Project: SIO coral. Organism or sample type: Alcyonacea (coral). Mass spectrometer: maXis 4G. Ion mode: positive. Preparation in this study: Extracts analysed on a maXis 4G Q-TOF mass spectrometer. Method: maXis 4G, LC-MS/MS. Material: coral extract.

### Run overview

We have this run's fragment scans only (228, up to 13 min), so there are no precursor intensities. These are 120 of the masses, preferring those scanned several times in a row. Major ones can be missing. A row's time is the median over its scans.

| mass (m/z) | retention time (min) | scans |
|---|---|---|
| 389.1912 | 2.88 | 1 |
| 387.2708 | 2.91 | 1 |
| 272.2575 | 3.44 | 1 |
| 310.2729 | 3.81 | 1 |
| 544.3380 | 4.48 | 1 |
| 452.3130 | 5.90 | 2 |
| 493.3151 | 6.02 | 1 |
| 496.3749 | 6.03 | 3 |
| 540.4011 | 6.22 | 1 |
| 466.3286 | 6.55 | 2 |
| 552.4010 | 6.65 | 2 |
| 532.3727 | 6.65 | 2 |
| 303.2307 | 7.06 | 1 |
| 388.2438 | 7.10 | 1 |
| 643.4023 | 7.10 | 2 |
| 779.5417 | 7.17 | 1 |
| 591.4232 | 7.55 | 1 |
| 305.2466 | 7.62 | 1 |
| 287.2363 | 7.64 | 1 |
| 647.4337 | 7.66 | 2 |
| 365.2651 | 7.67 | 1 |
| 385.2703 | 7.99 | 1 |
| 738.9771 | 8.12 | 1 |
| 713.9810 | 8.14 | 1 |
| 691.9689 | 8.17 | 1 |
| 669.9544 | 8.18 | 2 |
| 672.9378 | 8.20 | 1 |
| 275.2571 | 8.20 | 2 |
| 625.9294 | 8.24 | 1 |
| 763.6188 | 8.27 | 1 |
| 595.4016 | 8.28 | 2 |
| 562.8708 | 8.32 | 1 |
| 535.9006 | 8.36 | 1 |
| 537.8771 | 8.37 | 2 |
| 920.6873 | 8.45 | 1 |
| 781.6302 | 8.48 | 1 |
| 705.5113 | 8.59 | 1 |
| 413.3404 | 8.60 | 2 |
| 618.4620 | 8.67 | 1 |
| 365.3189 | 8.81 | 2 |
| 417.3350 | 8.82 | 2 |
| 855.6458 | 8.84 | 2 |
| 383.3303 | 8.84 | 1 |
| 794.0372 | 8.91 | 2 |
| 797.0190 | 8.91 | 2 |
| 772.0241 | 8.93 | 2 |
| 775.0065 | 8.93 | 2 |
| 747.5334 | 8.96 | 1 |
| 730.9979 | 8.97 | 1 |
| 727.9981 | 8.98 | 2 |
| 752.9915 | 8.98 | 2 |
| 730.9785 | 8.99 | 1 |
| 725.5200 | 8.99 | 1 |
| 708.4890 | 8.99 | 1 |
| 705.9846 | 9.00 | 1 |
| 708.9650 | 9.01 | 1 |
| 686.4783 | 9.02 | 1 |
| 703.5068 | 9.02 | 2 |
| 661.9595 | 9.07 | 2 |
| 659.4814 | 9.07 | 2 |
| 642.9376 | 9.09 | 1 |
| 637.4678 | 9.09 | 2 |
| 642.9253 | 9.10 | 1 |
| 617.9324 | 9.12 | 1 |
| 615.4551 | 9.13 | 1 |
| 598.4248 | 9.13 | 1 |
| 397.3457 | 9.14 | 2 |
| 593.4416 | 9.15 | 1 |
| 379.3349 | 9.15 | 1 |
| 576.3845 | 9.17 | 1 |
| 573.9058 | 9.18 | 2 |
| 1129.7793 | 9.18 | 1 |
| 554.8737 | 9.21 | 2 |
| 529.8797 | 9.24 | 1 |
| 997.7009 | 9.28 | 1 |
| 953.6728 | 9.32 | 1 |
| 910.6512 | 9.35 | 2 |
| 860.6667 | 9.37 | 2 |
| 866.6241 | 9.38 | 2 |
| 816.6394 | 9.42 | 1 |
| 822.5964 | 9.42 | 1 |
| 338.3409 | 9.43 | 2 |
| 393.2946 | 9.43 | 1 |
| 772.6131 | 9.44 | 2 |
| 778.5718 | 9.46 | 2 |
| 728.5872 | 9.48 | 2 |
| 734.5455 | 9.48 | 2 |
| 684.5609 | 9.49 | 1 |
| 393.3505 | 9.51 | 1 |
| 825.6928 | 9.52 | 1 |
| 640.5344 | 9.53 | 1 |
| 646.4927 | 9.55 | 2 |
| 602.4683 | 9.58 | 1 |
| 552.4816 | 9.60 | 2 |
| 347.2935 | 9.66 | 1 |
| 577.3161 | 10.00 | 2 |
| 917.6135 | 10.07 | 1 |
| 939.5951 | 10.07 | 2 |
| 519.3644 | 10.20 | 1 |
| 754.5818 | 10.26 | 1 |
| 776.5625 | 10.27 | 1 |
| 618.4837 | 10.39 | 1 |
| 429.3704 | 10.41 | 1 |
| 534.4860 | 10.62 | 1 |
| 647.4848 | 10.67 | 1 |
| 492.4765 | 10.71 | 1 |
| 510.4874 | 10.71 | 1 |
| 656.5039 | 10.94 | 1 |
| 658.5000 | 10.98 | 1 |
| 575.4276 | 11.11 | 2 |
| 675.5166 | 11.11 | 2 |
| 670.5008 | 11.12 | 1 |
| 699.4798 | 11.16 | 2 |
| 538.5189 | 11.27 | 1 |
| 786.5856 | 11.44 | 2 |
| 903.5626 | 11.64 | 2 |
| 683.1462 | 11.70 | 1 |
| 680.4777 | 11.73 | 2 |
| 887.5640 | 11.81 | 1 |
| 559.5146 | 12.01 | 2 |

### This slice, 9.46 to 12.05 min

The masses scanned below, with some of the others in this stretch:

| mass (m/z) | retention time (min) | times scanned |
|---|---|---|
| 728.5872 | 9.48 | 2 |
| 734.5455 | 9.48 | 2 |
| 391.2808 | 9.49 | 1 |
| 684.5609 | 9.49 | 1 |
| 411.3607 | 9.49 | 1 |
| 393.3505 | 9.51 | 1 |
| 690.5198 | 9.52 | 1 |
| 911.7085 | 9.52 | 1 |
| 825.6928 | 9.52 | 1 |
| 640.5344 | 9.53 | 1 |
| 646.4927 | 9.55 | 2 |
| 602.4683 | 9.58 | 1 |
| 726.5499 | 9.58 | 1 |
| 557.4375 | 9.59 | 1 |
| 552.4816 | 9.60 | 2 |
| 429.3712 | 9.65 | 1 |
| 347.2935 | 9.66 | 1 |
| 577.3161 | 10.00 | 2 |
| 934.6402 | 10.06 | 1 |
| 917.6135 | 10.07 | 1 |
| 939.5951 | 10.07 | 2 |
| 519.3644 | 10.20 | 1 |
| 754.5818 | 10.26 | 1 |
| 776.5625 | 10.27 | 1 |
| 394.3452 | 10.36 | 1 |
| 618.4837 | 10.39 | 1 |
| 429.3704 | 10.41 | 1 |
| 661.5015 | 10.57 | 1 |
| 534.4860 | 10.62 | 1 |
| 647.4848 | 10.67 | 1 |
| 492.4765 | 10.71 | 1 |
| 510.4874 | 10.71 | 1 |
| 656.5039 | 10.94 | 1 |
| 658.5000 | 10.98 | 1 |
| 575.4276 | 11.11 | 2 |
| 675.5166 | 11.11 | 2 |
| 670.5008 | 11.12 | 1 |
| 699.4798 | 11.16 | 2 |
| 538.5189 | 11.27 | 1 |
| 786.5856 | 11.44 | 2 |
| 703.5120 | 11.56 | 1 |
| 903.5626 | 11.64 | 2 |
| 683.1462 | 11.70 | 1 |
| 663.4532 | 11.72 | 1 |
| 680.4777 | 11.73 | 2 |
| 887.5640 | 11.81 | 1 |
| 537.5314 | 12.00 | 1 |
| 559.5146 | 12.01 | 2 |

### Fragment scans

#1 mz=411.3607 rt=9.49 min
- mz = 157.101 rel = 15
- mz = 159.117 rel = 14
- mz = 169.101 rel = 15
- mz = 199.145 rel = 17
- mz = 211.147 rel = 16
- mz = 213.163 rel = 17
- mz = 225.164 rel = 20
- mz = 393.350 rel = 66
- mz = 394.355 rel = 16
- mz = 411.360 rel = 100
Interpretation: Composition C29H47O+; not identified further.
Annotated peaks:
  157.101: C12H13+
  159.117: C12H15+
  169.101: C13H13+
  211.147: C16H19+
  213.163: C16H21+ loss of C13H26O
  225.164: C17H21+ loss of C12H26O
  393.350: C29H45+ loss of H2O
  411.360: C29H47O+ precursor

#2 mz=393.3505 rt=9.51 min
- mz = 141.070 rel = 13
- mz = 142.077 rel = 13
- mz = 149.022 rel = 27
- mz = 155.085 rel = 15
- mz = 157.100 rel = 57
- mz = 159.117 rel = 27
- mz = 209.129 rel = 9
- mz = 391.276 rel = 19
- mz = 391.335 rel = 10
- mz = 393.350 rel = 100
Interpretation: Composition C29H45+; not identified further. This ion alone may not settle the call.
Annotated peaks:
  141.070: C11H9+
  142.077: C11H10+•
  155.085: C12H11+
  157.100: C12H13+
  393.350: C29H45+ precursor

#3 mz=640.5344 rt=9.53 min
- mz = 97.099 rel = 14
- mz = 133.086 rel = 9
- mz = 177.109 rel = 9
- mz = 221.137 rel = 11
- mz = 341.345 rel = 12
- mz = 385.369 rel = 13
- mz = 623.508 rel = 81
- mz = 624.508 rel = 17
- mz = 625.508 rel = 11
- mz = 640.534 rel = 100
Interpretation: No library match. Formula: undetermined. Neutral losses: NH3 to 623.508. Small ions: 133.086 C6H13O3+.

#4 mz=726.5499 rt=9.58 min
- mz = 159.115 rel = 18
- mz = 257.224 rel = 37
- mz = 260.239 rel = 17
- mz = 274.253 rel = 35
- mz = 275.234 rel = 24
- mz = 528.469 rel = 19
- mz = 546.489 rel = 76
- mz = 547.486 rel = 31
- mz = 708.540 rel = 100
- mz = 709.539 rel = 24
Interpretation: Ion C41H76NO9+, likely [M+H]+ of C41H75NO9; structure open. Class: Sphingolipids.
Annotated peaks:
  274.253: C19H32N+
  528.469: C39H60+•
  546.489: C35H64NO3+ loss of C6H12O6
  547.486: C39H63O+
  708.540: C41H74NO8+ loss of H2O

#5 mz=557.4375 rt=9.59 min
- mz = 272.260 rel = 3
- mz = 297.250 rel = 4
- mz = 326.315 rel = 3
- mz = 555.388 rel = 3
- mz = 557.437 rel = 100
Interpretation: Composition C30H62NaO7+; not identified further. This ion alone may not settle the call.

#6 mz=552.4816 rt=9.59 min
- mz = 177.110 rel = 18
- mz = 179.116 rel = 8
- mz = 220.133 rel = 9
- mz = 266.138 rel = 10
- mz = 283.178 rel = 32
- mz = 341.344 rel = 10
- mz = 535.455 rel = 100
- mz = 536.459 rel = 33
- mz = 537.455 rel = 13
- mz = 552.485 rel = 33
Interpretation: Ion C30H66NO7+, likely [M+NH4]+ of C30H62O7; structure open.

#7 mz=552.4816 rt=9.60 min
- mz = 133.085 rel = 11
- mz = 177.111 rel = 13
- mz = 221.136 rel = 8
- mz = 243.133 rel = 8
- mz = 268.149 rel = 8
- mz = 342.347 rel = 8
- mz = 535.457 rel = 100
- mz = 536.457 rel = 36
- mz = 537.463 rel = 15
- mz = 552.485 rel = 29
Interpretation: Ion C30H66NO7+, likely [M+NH4]+ of C30H62O7; structure open. Class: Organooxygen compounds. A better scan would help confirm this.
Annotated peaks:
  535.457: C30H63O7+ loss of NH3
  552.485: C30H66NO7+ precursor
Candidates for C30H62O7 [M+NH4]+, with the chance of each:
  CCCCCCCCCCCCCCCCCCOCCOCCOCCOCCOCCOCCO, p=0.44
  other, p=0.56

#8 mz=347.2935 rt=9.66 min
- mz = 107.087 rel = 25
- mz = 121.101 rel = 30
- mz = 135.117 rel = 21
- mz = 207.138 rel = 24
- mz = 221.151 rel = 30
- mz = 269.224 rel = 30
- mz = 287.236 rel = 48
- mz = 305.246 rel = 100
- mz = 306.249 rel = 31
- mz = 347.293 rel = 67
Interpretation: Tentatively the lipid FA 20:4 ester of isopropanol (C23H38O2, [M+H]+).
Annotated peaks:
  121.101: C9H13+
  135.117: C10H15+
  207.138: C13H19O2+ loss of C10H20
  269.224: C20H29+
  287.236: C20H31O+ loss of C3H8O
  305.246: C20H33O2+ loss of C3H6
  347.293: C23H39O2+ precursor

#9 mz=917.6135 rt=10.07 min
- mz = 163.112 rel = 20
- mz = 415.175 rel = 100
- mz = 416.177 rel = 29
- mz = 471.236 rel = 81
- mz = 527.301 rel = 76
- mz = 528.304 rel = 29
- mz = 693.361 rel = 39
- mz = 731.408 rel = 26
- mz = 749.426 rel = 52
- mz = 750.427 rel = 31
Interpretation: [M+H]+ of C56H84O10; best candidate, uncertain: CC(C)(C)c1cc(CCC(=O)OCC(CO)(COC(=O)CCc2cc(C(C)(C)C)c(O)c(C(C)(C)C)c2)COC(=O)CCc2cc(C(C)(C)C)c(O)c(C(C)(C)C)c2)cc(C(C)(C)C)c1O.
Annotated peaks:
  415.175: C23H27O7+
  471.236: C27H35O7+
  527.301: C31H43O7+
  693.361: C40H53O10+
  749.426: C44H61O10+ loss of C12H24
Candidates for C56H84O10 [M+H]+, with the chance of each:
  CC(C)(C)c1cc(CCC(=O)OCC(CO)(COC(=O)CCc2cc(C(C)(C)C)c(O)c(C(C)(C)C)c2)COC(=O)CCc2cc(C(C)(C)C)c(O)c(C(C)(C)C)c2)cc(C(C)(C)C)c1O, p=0.66
  other, p=0.34

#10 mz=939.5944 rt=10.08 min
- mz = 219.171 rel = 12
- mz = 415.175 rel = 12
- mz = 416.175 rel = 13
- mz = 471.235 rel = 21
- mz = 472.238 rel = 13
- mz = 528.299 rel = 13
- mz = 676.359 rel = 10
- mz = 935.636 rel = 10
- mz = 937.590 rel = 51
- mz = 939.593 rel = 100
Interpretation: Elutes with scan 9, and together they fit one molecule, C56H84O10, as [M+H]+ there and [M+Na]+ here. So this ion is probably C56H84NaO10+.
Annotated peaks:
  219.171: C13H24NaO+
  415.175: C23H27O7+

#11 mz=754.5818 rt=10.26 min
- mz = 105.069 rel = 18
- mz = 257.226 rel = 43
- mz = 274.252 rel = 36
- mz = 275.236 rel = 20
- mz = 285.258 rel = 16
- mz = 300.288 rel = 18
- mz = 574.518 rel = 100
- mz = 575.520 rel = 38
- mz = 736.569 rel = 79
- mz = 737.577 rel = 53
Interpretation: Likely the lipid HexCer 37:3;O3 (C43H79NO9, [M+H]+).
Annotated peaks:
  105.069: C8H9+
  257.226: C19H29+
  274.252: C19H32N+
  275.236: C19H31O+
  285.258: C21H33+
  300.288: C18H38NO2+
  574.518: C37H68NO3+ loss of C6H12O6
  736.569: C43H78NO8+ loss of H2O
  737.577: C43H79NO8+•

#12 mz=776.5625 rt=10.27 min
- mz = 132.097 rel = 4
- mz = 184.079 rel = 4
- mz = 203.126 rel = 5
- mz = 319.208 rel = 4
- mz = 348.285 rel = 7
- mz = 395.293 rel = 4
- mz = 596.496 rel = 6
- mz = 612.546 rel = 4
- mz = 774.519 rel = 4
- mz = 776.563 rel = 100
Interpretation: Appears at about the same time as scan 11, and together they fit one molecule, C43H79NO9, as [M+H]+ there and [M+Na]+ here. The ion is then C43H79NNaO9+.

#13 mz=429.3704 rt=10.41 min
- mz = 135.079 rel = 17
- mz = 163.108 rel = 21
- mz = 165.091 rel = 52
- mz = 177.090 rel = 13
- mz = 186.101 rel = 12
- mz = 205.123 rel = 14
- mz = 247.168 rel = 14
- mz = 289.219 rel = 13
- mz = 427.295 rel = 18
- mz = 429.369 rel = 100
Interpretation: Ion formula probably C29H49O2+.

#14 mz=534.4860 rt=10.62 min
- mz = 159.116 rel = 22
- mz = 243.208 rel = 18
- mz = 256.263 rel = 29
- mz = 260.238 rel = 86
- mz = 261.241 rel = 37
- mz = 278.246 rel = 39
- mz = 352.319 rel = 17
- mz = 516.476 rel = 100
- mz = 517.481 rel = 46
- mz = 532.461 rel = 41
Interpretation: Ion C34H64NO3+, likely [M+H]+ of C34H63NO3; structure open.
Annotated peaks:
  159.116: C12H15+
  256.263: C16H34NO+
  278.246: C18H32NO+
  352.319: C22H42NO2+ loss of C12H22O
  516.476: C34H62NO2+ loss of H2O

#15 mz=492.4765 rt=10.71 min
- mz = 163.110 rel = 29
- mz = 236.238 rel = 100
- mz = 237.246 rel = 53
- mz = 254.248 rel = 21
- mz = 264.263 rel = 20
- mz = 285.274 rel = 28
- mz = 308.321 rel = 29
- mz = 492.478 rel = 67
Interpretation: Ion formula probably C32H62NO2+.

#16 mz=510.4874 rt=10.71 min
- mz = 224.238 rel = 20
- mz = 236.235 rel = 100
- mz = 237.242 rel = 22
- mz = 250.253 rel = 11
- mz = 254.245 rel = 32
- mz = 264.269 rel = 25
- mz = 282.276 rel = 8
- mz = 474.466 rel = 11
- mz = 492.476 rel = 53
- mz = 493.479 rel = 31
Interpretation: Ion formula probably C32H64NO3+. This ion alone may not settle the call.
Annotated peaks:
  236.235: C16H30N+
  250.253: C17H32N+
  264.269: C18H34N+
  474.466: C32H60NO+ loss of 2 H2O
  492.476: C32H62NO2+ loss of H2O

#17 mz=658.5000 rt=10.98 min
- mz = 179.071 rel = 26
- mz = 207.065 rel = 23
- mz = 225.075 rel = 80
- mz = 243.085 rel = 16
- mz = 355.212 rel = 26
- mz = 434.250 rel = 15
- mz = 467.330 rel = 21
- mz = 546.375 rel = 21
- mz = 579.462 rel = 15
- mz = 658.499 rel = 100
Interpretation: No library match. Formula: undetermined.

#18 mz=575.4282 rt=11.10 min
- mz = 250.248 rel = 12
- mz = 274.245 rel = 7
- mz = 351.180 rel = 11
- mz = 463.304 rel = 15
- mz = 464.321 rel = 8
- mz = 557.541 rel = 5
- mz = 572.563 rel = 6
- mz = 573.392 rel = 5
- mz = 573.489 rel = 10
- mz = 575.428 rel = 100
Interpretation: Ion formula probably C33H60NaO6+. A better scan would help confirm this.

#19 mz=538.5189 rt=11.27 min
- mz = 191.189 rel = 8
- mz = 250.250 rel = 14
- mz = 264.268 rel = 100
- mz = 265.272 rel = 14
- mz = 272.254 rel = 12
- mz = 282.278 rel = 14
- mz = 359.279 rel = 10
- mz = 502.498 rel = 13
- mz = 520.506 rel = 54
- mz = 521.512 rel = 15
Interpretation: The fragments point to ceramide: Cer 18:1;O2/16:0, C34H67NO3, [M+H]+. Double-bond positions are not determined.
Annotated peaks:
  264.268: C18H34N+
  282.278: C18H36NO+
  502.498: C34H64NO+ loss of 2 H2O
  520.506: C34H66NO2+ loss of H2O

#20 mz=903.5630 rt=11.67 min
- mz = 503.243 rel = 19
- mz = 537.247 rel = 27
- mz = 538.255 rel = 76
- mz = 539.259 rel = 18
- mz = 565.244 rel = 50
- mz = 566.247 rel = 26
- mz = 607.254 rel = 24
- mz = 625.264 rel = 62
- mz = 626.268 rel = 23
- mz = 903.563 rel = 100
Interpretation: Ion C55H75N4O7+, likely [M+H]+ of C55H74N4O7; structure open. A better scan would help confirm this.
Annotated peaks:
  537.247: C32H33N4O4+
  565.244: C33H33N4O5+
  607.254: C35H35N4O6+
  625.264: C35H37N4O7+
  903.563: C55H75N4O7+ precursor
Candidates for C55H74N4O7 [M+H]+, with the chance of each:
  C=Cc1c(C)c2cc3nc(c4c5nc(cc6[nH]c(cc1[nH]2)c(C)c6CC)C(C)=C5C(=O)OC4(O)C(=O)OC)C(CCC(=O)OCC=C(C)CCCC(C)CCCC(C)CCCC(C)C)C3C, p=0.38
  other, p=0.62

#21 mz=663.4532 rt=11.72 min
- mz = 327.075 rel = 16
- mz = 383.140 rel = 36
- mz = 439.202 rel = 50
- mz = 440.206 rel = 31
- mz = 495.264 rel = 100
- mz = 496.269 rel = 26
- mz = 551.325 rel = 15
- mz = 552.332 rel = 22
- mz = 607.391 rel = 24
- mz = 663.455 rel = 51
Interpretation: [M+H]+ of C42H63O4P. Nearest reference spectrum Tris(2,4-di-tert-butylphenyl)phosphate, CC(C)(C)c1ccc(OP(=O)(Oc2ccc(C(C)(C)C)cc2C(C)(C)C)Oc2ccc(C(C)(C)C)cc2C(C)(C)C)c(C(C)(C)C)c1; the fit is partial, so an isomer is as likely.
Annotated peaks:
  383.140: C22H24O4P+
  439.202: C26H32O4P+
  495.264: C30H40O4P+ loss of C12H24
  551.325: C34H48O4P+ loss of C8H16
  552.332: C34H49O4P+•
  607.391: C38H56O4P+ loss of C4H8
  663.455: C42H64O4P+ precursor

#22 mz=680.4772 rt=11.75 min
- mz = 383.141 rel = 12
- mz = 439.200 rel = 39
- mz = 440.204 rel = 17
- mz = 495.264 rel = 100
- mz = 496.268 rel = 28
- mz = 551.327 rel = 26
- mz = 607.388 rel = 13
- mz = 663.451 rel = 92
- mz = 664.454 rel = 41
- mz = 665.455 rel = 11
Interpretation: Appears at about the same time as scan 21, and the two masses fit one molecule, C42H63O4P, as [M+H]+ there and [M+NH4]+ here. [M+NH4]+ of C42H63O4P, probably Tris(2,4-di-tert-butylphenyl)phosphate, CC(C)(C)c1ccc(OP(=O)(Oc2ccc(C(C)(C)C)cc2C(C)(C)C)Oc2ccc(C(C)(C)C)cc2C(C)(C)C)c(C(C)(C)C)c1. Class: Organic phosphoric acids and derivatives.
Annotated peaks:
  383.141: C22H24O4P+
  439.200: C26H32O4P+
  495.264: C30H40O4P+ loss of C12H27N
  551.327: C34H48O4P+ loss of C8H19N
  607.388: C38H56O4P+ loss of C4H11N
  663.451: C42H64O4P+ loss of NH3
Candidates for C42H63O4P [M+NH4]+, with the chance of each:
  Tris(2,4-di-tert-butylphenyl)phosphate, CC(C)(C)c1ccc(OP(=O)(Oc2ccc(C(C)(C)C)cc2C(C)(C)C)Oc2ccc(C(C)(C)C)cc2C(C)(C)C)c(C(C)(C)C)c1, p=0.78
  other, p=0.22

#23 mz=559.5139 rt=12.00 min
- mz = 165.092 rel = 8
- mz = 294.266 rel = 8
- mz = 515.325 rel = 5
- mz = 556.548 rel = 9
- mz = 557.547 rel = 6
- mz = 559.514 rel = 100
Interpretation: Ion formula probably C34H68N2NaO2+. This ion alone may not settle the call.

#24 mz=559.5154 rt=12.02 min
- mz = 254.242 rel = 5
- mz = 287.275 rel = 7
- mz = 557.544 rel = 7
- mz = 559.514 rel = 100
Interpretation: Composition C34H68N2NaO2+; not identified further. This ion alone may not settle the call.

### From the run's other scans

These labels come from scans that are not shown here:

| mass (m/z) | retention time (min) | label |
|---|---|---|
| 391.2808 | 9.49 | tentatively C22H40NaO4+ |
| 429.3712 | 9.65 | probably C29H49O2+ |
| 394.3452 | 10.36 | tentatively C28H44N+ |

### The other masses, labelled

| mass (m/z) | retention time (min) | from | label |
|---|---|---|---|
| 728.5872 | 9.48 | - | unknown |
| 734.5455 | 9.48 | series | likely a PEG-type polymer or detergent, one of a series 44.026 Da apart in neutral mass |
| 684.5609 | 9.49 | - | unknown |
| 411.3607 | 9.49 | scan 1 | C29H47O+ |
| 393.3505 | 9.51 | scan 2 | probably C29H45+ |
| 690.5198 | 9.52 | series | likely a PEG-type polymer or detergent, one of a series 44.026 Da apart in neutral mass |
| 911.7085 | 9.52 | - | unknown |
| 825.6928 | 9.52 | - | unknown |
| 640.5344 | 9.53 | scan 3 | unknown |
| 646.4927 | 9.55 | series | likely a PEG-type polymer or detergent, one of a series 44.026 Da apart in neutral mass |
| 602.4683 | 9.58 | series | likely a PEG-type polymer or detergent, one of a series 44.026 Da apart in neutral mass |
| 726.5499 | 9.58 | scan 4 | probably C41H75NO9 [M+H]+ |
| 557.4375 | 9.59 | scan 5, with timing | probably [M+Na]+ of the molecule that gives 552.4816 (C30H62O7) |
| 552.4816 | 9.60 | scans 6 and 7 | probably C30H62O7 [M+NH4]+ |
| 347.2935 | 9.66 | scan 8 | tentatively FA 20:4 ester of isopropanol, C23H38O2 [M+H]+ |
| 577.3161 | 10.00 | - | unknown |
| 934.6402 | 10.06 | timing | probably [M+NH4]+ of the molecule that gives 917.6135 (C56H84O10), usually a lab contaminant |
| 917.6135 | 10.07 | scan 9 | tentatively CC(C)(C)c1cc(CCC(=O)OCC(CO)(COC(=O)CCc2cc(C(C)(C)C)c(O)c(C(C)(C)C)c2)COC(=O)CCc2cc(C(C)(C)C)c(O)c(C(C)(C)C)c2)cc(C(C)(C)C)c1O, C56H84O10 [M+H]+, usually a lab contaminant |
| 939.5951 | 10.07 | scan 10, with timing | probably [M+Na]+ of the molecule that gives 917.6135 (C56H84O10), usually a lab contaminant |
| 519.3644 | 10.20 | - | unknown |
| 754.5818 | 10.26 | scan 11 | likely HexCer 37:3;O3, C43H79NO9 [M+H]+ |
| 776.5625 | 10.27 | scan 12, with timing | probably [M+Na]+ of the molecule that gives 754.5818 (likely HexCer 37:3;O3) |
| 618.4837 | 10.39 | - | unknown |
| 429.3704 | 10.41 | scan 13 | tentatively C29H49O2+ |
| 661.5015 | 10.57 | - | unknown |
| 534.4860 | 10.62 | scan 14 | probably C34H63NO3 [M+H]+ |
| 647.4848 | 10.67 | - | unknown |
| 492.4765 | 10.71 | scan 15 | tentatively C32H62NO2+ |
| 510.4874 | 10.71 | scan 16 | tentatively C32H64NO3+ |
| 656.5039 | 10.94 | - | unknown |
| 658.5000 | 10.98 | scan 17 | unknown |
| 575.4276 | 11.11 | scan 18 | tentatively C33H60NaO6+ |
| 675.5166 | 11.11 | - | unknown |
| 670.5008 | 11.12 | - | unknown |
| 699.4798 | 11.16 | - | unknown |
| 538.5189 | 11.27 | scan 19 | Cer 18:1;O2/16:0, C34H67NO3 [M+H]+ |
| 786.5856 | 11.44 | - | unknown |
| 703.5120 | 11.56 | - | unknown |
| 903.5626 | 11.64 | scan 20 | probably C55H74N4O7 [M+H]+ |
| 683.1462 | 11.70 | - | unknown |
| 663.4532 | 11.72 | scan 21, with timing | probably [M+H]+ of the molecule that gives 680.4777 (likely Tris(2,4-di-tert-butylphenyl)phosphate), usually a lab contaminant |
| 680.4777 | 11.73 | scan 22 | likely Tris(2,4-di-tert-butylphenyl)phosphate, C42H63O4P [M+NH4]+, usually a lab contaminant |
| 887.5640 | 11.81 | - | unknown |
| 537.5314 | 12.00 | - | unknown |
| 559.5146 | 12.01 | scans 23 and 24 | tentatively C34H68N2NaO2+ |

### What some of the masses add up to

- At 9.60 min, 2 masses probably come from one molecule, C30H62O7: 552.4816 [M+NH4]+ and 557.4375 [M+Na]+.
- At 10.07 min, 3 masses probably come from one molecule, tentatively CC(C)(C)c1cc(CCC(=O)OCC(CO)(COC(=O)CCc2cc(C(C)(C)C)c(O)c(C(C)(C)C)c2)COC(=O)CCc2cc(C(C)(C)C)c(O)c(C(C)(C)C)c2)cc(C(C)(C)C)c1O (C56H84O10), usually a lab contaminant: 917.6135 [M+H]+, 939.5951 [M+Na]+ and 934.6402 [M+NH4]+.
- At 10.26 min, 2 masses probably come from one molecule, likely HexCer 37:3;O3 (C43H79NO9): 754.5818 [M+H]+ and 776.5625 [M+Na]+.
- At 11.73 min, 2 masses probably come from one molecule, likely Tris(2,4-di-tert-butylphenyl)phosphate (C42H63O4P), usually a lab contaminant: 680.4777 [M+NH4]+ and 663.4532 [M+H]+.